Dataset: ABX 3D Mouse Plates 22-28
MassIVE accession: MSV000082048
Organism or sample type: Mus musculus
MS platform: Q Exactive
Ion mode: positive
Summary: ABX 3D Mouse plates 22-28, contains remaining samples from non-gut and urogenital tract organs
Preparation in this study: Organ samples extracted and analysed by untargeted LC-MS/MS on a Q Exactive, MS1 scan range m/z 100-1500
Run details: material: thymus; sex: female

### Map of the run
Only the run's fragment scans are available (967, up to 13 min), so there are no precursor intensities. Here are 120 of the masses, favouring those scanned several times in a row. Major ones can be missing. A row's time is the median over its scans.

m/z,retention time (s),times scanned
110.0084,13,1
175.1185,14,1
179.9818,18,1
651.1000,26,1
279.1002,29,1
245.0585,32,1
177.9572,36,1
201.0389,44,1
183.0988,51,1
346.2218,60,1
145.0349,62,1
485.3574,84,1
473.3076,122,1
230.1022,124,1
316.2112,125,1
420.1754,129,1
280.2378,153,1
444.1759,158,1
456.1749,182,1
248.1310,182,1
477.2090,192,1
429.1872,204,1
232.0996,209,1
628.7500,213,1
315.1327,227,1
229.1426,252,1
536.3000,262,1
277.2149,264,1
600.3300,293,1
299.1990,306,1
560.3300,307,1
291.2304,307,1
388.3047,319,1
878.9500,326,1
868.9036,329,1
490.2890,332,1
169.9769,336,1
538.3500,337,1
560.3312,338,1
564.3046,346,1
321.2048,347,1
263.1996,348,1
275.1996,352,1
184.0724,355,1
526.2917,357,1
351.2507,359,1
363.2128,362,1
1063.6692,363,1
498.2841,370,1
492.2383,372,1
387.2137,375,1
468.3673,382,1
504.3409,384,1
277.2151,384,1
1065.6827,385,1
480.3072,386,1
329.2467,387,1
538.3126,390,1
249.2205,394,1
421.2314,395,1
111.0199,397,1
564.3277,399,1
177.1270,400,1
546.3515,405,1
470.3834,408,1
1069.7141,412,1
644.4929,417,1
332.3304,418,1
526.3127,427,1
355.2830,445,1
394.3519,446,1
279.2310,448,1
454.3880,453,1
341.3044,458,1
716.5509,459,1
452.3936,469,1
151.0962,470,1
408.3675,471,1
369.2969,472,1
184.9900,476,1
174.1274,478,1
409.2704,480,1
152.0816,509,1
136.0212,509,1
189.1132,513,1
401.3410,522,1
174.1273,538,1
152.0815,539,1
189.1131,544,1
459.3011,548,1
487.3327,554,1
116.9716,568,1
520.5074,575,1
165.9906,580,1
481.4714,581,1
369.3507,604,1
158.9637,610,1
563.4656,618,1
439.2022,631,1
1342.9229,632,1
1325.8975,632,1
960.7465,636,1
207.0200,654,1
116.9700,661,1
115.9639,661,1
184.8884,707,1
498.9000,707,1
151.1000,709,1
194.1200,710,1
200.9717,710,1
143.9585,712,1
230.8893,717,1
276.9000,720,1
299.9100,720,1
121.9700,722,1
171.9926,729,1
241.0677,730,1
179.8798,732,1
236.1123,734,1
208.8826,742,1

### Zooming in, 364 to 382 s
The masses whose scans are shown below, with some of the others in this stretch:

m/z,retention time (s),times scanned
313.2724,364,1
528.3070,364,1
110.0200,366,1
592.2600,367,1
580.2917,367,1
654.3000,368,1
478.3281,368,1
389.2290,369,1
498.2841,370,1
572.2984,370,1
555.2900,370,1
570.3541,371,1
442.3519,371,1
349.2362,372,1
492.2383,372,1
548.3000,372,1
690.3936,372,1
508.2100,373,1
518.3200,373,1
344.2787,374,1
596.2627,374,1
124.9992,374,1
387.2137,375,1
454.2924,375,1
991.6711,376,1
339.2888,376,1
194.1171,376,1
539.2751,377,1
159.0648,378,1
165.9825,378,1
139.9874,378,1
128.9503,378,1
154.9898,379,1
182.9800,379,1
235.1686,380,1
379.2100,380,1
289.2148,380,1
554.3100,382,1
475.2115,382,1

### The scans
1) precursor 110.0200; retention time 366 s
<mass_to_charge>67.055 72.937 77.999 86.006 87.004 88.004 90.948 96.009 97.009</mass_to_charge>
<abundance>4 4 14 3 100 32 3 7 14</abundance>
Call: Reads as inorganic or metal-containing ion.

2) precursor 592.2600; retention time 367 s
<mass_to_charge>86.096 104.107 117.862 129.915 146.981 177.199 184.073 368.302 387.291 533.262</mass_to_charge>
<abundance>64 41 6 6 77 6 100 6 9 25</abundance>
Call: Fragments with one fitting formula: 104.107 C5H14NO+, 86.096 C5H12N+. Often a marker: 104.107 (choline); isomers are possible.

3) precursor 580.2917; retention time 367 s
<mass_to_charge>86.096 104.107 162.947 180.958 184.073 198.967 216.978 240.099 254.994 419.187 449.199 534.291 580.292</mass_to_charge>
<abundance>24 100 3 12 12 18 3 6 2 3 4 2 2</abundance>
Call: Fragments with one fitting formula: 104.107 C5H14NO+, 86.096 C5H12N+. Often a marker: 104.107 (choline); isomers are possible.

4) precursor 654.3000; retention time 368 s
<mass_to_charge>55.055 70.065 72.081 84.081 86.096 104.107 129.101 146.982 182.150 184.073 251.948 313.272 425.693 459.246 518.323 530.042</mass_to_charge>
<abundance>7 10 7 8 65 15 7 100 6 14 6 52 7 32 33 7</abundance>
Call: Fragments with one fitting formula: 104.107 C5H14NO+, 86.096 C5H12N+, 84.081 C5H10N+, 70.065 C4H8N+, 55.055 C4H7+. Often a marker: 104.107 (choline); isomers are possible.

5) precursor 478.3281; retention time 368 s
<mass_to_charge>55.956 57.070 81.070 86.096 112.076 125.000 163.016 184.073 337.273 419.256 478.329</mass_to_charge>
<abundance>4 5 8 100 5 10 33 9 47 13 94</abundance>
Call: Probably LPC 16:0, C24H50NO7P, as [M+H-H2O]+.
Assigned peaks:
478.329 = C24H49NO6P+ (precursor)
419.256 = C21H40O6P+ (loss of C3H9N)
337.273 = C21H37O3+
184.073 = C5H15NO4P+
163.016 = C5H8O4P+
125.000 = C2H6O4P+
112.076 = C6H10NO+
86.096 = C5H12N+
81.070 = C6H9+
57.070 = C4H9+

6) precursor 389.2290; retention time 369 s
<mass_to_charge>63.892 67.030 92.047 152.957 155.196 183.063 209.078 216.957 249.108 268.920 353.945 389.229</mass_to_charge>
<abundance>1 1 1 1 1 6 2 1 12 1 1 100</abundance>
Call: Tentative composition C21H34NaO5+.
Assigned peaks:
389.229 = C21H34NaO5+ (precursor)
249.108 = C12H18NaO4+ (loss of C9H16O)
209.078 = C9H14NaO4+ (loss of C12H20O)
183.063 = C7H12NaO4+

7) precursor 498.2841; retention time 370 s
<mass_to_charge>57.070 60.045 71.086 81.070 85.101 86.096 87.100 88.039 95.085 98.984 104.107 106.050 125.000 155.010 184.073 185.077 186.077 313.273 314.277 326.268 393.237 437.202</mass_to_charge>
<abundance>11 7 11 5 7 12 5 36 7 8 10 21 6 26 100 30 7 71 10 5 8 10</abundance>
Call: Tentatively the lipid LPS 16:0 (C22H44NO9P, [M+H]+).
Assigned peaks:
326.268 = C19H36NO3+ (loss of C3H9O6P)
313.273 = C19H37O3+ (loss of C3H8NO6P)
184.073 = C5H15NO4P+
155.010 = C3H8O5P+
125.000 = C2H6O4P+
106.050 = C3H8NO3+
104.107 = C5H14NO+
98.984 = H4O4P+
95.085 = C7H11+
88.039 = C3H6NO2+
86.096 = C5H12N+
85.101 = C6H13+
81.070 = C6H9+
71.086 = C5H11+
60.045 = C2H6NO+
57.070 = C4H9+

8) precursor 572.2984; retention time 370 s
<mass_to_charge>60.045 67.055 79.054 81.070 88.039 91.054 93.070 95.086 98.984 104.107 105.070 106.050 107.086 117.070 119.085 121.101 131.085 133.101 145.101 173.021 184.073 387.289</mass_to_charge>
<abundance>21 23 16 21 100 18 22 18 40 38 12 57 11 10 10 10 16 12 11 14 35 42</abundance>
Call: Tentatively the lipid LPS 22:5 (C28H46NO9P, [M+H]+).
Assigned peaks:
387.289 = C25H39O3+ (loss of C3H8NO6P)
184.073 = C5H15NO4P+
173.021 = C3H10O6P+
145.101 = C11H13+
133.101 = C10H13+
131.085 = C10H11+
121.101 = C9H13+
119.085 = C9H11+
117.070 = C9H9+
107.086 = C8H11+
106.050 = C3H8NO3+
105.070 = C8H9+
104.107 = C5H14NO+
98.984 = H4O4P+
95.086 = C7H11+
93.070 = C7H9+
91.054 = C7H7+
88.039 = C3H6NO2+
81.070 = C6H9+
79.054 = C6H7+
67.055 = C5H7+
60.045 = C2H6NO+

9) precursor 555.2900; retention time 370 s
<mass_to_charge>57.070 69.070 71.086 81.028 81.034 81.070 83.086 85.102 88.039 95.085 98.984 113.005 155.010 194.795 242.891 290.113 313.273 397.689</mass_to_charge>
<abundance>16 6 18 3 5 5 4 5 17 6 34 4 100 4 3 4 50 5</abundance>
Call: Tentatively the lipid LPI 16:0 (C25H49O12P, [M+H-H2O]+).
Assigned peaks:
313.273 = C19H37O3+
155.010 = C3H8O5P+
98.984 = H4O4P+
95.085 = C7H11+
85.102 = C6H13+
83.086 = C6H11+
81.070 = C6H9+
81.034 = C5H5O+
71.086 = C5H11+
69.070 = C5H9+
57.070 = C4H9+

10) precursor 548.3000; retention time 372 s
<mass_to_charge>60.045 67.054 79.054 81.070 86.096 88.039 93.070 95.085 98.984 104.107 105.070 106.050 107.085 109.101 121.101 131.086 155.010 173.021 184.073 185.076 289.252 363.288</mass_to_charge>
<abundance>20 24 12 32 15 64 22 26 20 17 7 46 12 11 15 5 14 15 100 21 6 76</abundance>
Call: Tentatively the lipid LPS 20:3 (C26H46NO9P, [M+H]+).
Assigned peaks:
363.288 = C23H39O3+ (loss of C3H8NO6P)
289.252 = C20H33O+
184.073 = C5H15NO4P+
173.021 = C3H10O6P+
155.010 = C3H8O5P+
131.086 = C10H11+
121.101 = C9H13+
109.101 = C8H13+
107.085 = C8H11+
106.050 = C3H8NO3+
105.070 = C8H9+
104.107 = C5H14NO+
98.984 = H4O4P+
95.085 = C7H11+
93.070 = C7H9+
88.039 = C3H6NO2+
86.096 = C5H12N+
81.070 = C6H9+
79.054 = C6H7+
67.054 = C5H7+
60.045 = C2H6NO+

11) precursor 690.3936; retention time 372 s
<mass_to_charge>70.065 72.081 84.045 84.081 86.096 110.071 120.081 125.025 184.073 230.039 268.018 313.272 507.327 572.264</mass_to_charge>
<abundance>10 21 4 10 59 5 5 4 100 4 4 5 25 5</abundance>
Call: Ion formula C32H62NNaO11P+; adduct and structure open. This scan alone may not settle the call.
Assigned peaks:
507.327 = C27H48NaO7+ (loss of C5H14NO4P)
313.272 = C19H37O3+
268.018 = C5H12NNaO8P+
120.081 = C8H10N+
86.096 = C5H12N+
84.081 = C5H10N+
84.045 = C4H6NO+
72.081 = C4H10N+
70.065 = C4H8N+

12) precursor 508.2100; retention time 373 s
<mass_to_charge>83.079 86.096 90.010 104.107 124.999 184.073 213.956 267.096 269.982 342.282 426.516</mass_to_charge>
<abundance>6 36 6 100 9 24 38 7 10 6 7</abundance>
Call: Fragments with one fitting formula: 104.107 C5H14NO+, 86.096 C5H12N+. Often a marker: 104.107 (choline); isomers are possible. Tentative formulas, best first: C18H35N3NaO12+ 0.36.

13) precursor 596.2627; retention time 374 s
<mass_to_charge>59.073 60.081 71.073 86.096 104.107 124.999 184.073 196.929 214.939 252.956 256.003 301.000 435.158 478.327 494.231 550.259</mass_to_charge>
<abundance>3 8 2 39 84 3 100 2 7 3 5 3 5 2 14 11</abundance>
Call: Neutral losses: CH2O2 to 550.259. Fragments with one fitting formula: 104.107 C5H14NO+, 86.096 C5H12N+, 60.081 C3H10N+. Often a marker: 104.107 (choline); isomers are possible.

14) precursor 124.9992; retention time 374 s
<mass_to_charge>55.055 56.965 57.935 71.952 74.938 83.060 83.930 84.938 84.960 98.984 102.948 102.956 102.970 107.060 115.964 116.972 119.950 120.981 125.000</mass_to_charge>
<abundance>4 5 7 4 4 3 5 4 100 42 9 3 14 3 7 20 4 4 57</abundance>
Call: Reads as inorganic or metal-containing ion.

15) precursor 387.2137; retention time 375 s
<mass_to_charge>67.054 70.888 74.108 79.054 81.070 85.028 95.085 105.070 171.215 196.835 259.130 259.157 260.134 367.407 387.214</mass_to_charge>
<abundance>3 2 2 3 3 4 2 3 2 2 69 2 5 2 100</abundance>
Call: C21H32NaO5+; most likely C21H32O5 as [M+Na]+. No structure assigned.
Assigned peaks:
387.214 = C21H32NaO5+ (precursor)
259.130 = C14H20NaO3+ (loss of C7H12O2)
105.070 = C8H9+
85.028 = C4H5O2+
79.054 = C6H7+
67.054 = C5H7+

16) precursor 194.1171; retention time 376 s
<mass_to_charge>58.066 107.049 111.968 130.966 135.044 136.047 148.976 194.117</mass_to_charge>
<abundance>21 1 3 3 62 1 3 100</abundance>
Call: [M]+ of C11H16NO2; best candidate, uncertain: (4-carboxyphenyl)methyl-trimethylazanium, C[N+](C)(C)Cc1ccc(C(=O)O)cc1.
Candidates for C11H16NO2 [M]+, with the chance of each:
(4-carboxyphenyl)methyl-trimethylazanium, C[N+](C)(C)Cc1ccc(C(=O)O)cc1, p=58%
(3-carboxyphenyl)methyl-trimethylazanium, C[N+](C)(C)Cc1cccc(C(=O)O)c1, p=6%
none of these, p=36%
Assigned peaks:
194.117 = C11H16NO2+ (precursor)
135.044 = C8H7O2+ (loss of C3H9N)
58.066 = C3H8N+ (loss of C8H8O2)

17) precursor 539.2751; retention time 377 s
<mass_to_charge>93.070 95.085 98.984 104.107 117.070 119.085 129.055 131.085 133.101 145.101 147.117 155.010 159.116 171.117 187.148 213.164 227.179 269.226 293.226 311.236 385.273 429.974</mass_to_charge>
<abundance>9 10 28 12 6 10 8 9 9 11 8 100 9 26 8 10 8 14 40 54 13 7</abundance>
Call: Tentative composition C28H44O8P+. This ion alone may not settle the call.
Assigned peaks:
385.273 = C25H37O3+ (loss of C3H7O5P)
311.236 = C22H31O+
293.226 = C22H29+
269.226 = C20H29+
227.179 = C17H23+
213.164 = C16H21+
187.148 = C14H19+
171.117 = C13H15+
159.116 = C12H15+
155.010 = C3H8O5P+
147.117 = C11H15+
145.101 = C11H13+
133.101 = C10H13+
131.085 = C10H11+
129.055 = C6H9O3+
119.085 = C9H11+
117.070 = C9H9+
98.984 = H4O4P+
95.085 = C7H11+
93.070 = C7H9+

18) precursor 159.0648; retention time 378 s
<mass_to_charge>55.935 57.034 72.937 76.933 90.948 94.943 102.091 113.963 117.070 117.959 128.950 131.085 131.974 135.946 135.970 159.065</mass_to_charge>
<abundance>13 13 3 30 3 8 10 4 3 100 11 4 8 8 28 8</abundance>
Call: Tentative composition C7H11O4+. This scan alone may not settle the call. Much of the strong signal is not assigned to this ion.

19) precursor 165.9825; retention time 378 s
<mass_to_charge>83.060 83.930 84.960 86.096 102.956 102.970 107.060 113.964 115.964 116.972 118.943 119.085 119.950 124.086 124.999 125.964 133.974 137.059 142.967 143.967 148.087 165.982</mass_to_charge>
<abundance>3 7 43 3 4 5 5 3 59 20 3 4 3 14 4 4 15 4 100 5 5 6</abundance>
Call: Reads as inorganic or metal-containing ion.

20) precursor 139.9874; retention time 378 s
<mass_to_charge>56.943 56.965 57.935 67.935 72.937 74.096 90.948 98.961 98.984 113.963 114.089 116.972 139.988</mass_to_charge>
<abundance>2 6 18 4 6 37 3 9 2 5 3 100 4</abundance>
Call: Reads as inorganic or metal-containing ion.

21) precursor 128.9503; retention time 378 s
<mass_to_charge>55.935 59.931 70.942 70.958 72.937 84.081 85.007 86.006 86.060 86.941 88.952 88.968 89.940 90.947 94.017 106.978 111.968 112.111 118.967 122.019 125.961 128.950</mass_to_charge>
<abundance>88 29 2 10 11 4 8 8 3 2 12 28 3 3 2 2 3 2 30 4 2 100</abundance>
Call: Reads as inorganic or metal-containing ion.

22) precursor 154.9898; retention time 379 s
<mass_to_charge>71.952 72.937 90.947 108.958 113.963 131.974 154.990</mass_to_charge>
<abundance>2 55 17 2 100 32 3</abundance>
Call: Reads as inorganic or metal-containing ion.

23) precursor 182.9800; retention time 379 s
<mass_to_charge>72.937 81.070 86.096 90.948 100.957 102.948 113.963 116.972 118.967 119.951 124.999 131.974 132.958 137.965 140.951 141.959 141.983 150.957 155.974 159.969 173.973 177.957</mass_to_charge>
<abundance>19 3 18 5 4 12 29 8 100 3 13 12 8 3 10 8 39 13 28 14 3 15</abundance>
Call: Reads as inorganic or metal-containing ion.

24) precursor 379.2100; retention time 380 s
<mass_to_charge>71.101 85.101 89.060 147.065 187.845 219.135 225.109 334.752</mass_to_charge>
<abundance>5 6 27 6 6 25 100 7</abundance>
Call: Fragments with one fitting formula: 147.065 C6H11O4+, 89.060 C4H9O2+, 85.101 C6H13+. Often a marker: 89.060 (polyethylene glycol unit); isomers are possible.

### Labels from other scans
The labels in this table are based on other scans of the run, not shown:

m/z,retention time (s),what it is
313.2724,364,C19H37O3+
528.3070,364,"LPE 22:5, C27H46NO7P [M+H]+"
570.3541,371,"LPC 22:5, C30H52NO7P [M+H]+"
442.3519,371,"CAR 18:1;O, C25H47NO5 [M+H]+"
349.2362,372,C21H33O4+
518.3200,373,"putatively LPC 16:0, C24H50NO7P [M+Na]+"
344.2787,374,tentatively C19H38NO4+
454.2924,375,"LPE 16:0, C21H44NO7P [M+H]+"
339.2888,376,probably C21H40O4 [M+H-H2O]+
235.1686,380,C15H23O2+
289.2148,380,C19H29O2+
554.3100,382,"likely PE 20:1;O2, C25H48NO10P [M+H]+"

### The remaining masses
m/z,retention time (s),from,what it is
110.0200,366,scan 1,probably an inorganic or metal-containing ion
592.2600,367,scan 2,unknown
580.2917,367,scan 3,unknown
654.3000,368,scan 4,unknown
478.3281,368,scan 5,"likely LPC 16:0, C24H50NO7P [M+H-H2O]+"
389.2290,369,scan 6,tentatively C21H34NaO5+
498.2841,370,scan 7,"tentatively LPS 16:0, C22H44NO9P [M+H]+"
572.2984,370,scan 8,"tentatively LPS 22:5, C28H46NO9P [M+H]+"
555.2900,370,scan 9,"tentatively LPI 16:0, C25H49O12P [M+H-H2O]+"
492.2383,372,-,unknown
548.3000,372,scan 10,"tentatively LPS 20:3, C26H46NO9P [M+H]+"
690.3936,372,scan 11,probably C32H62NNaO11P+
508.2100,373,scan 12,unknown
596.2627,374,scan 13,unknown
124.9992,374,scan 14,probably an inorganic or metal-containing ion
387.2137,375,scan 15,probably C21H32O5 [M+Na]+
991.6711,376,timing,probably [2M+H]+ of the molecule that gives 518.3200 (putatively LPC 16:0)
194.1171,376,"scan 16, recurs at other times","tentatively (4-carboxyphenyl)methyl-trimethylazanium, C11H16NO2 [M]+, usually a lab contaminant (perhaps background, or a peak's tail)"
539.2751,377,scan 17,tentatively C28H44O8P+
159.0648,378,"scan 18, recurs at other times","tentatively C7H11O4+ (the spectrum may be mixed) (perhaps background, or a peak's tail)"
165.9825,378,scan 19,probably an inorganic or metal-containing ion
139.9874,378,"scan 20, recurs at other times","probably an inorganic or metal-containing ion (perhaps background, or a peak's tail)"
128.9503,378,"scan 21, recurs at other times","probably an inorganic or metal-containing ion (perhaps background, or a peak's tail)"
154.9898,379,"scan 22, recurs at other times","probably an inorganic or metal-containing ion (perhaps background, or a peak's tail)"
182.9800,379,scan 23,probably an inorganic or metal-containing ion
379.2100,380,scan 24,unknown
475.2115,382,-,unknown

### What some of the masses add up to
- At 373 s, 2 masses probably come from one molecule, putatively LPC 16:0 (C24H50NO7P): 518.3200 [M+Na]+ and 991.6711 [2M+H]+.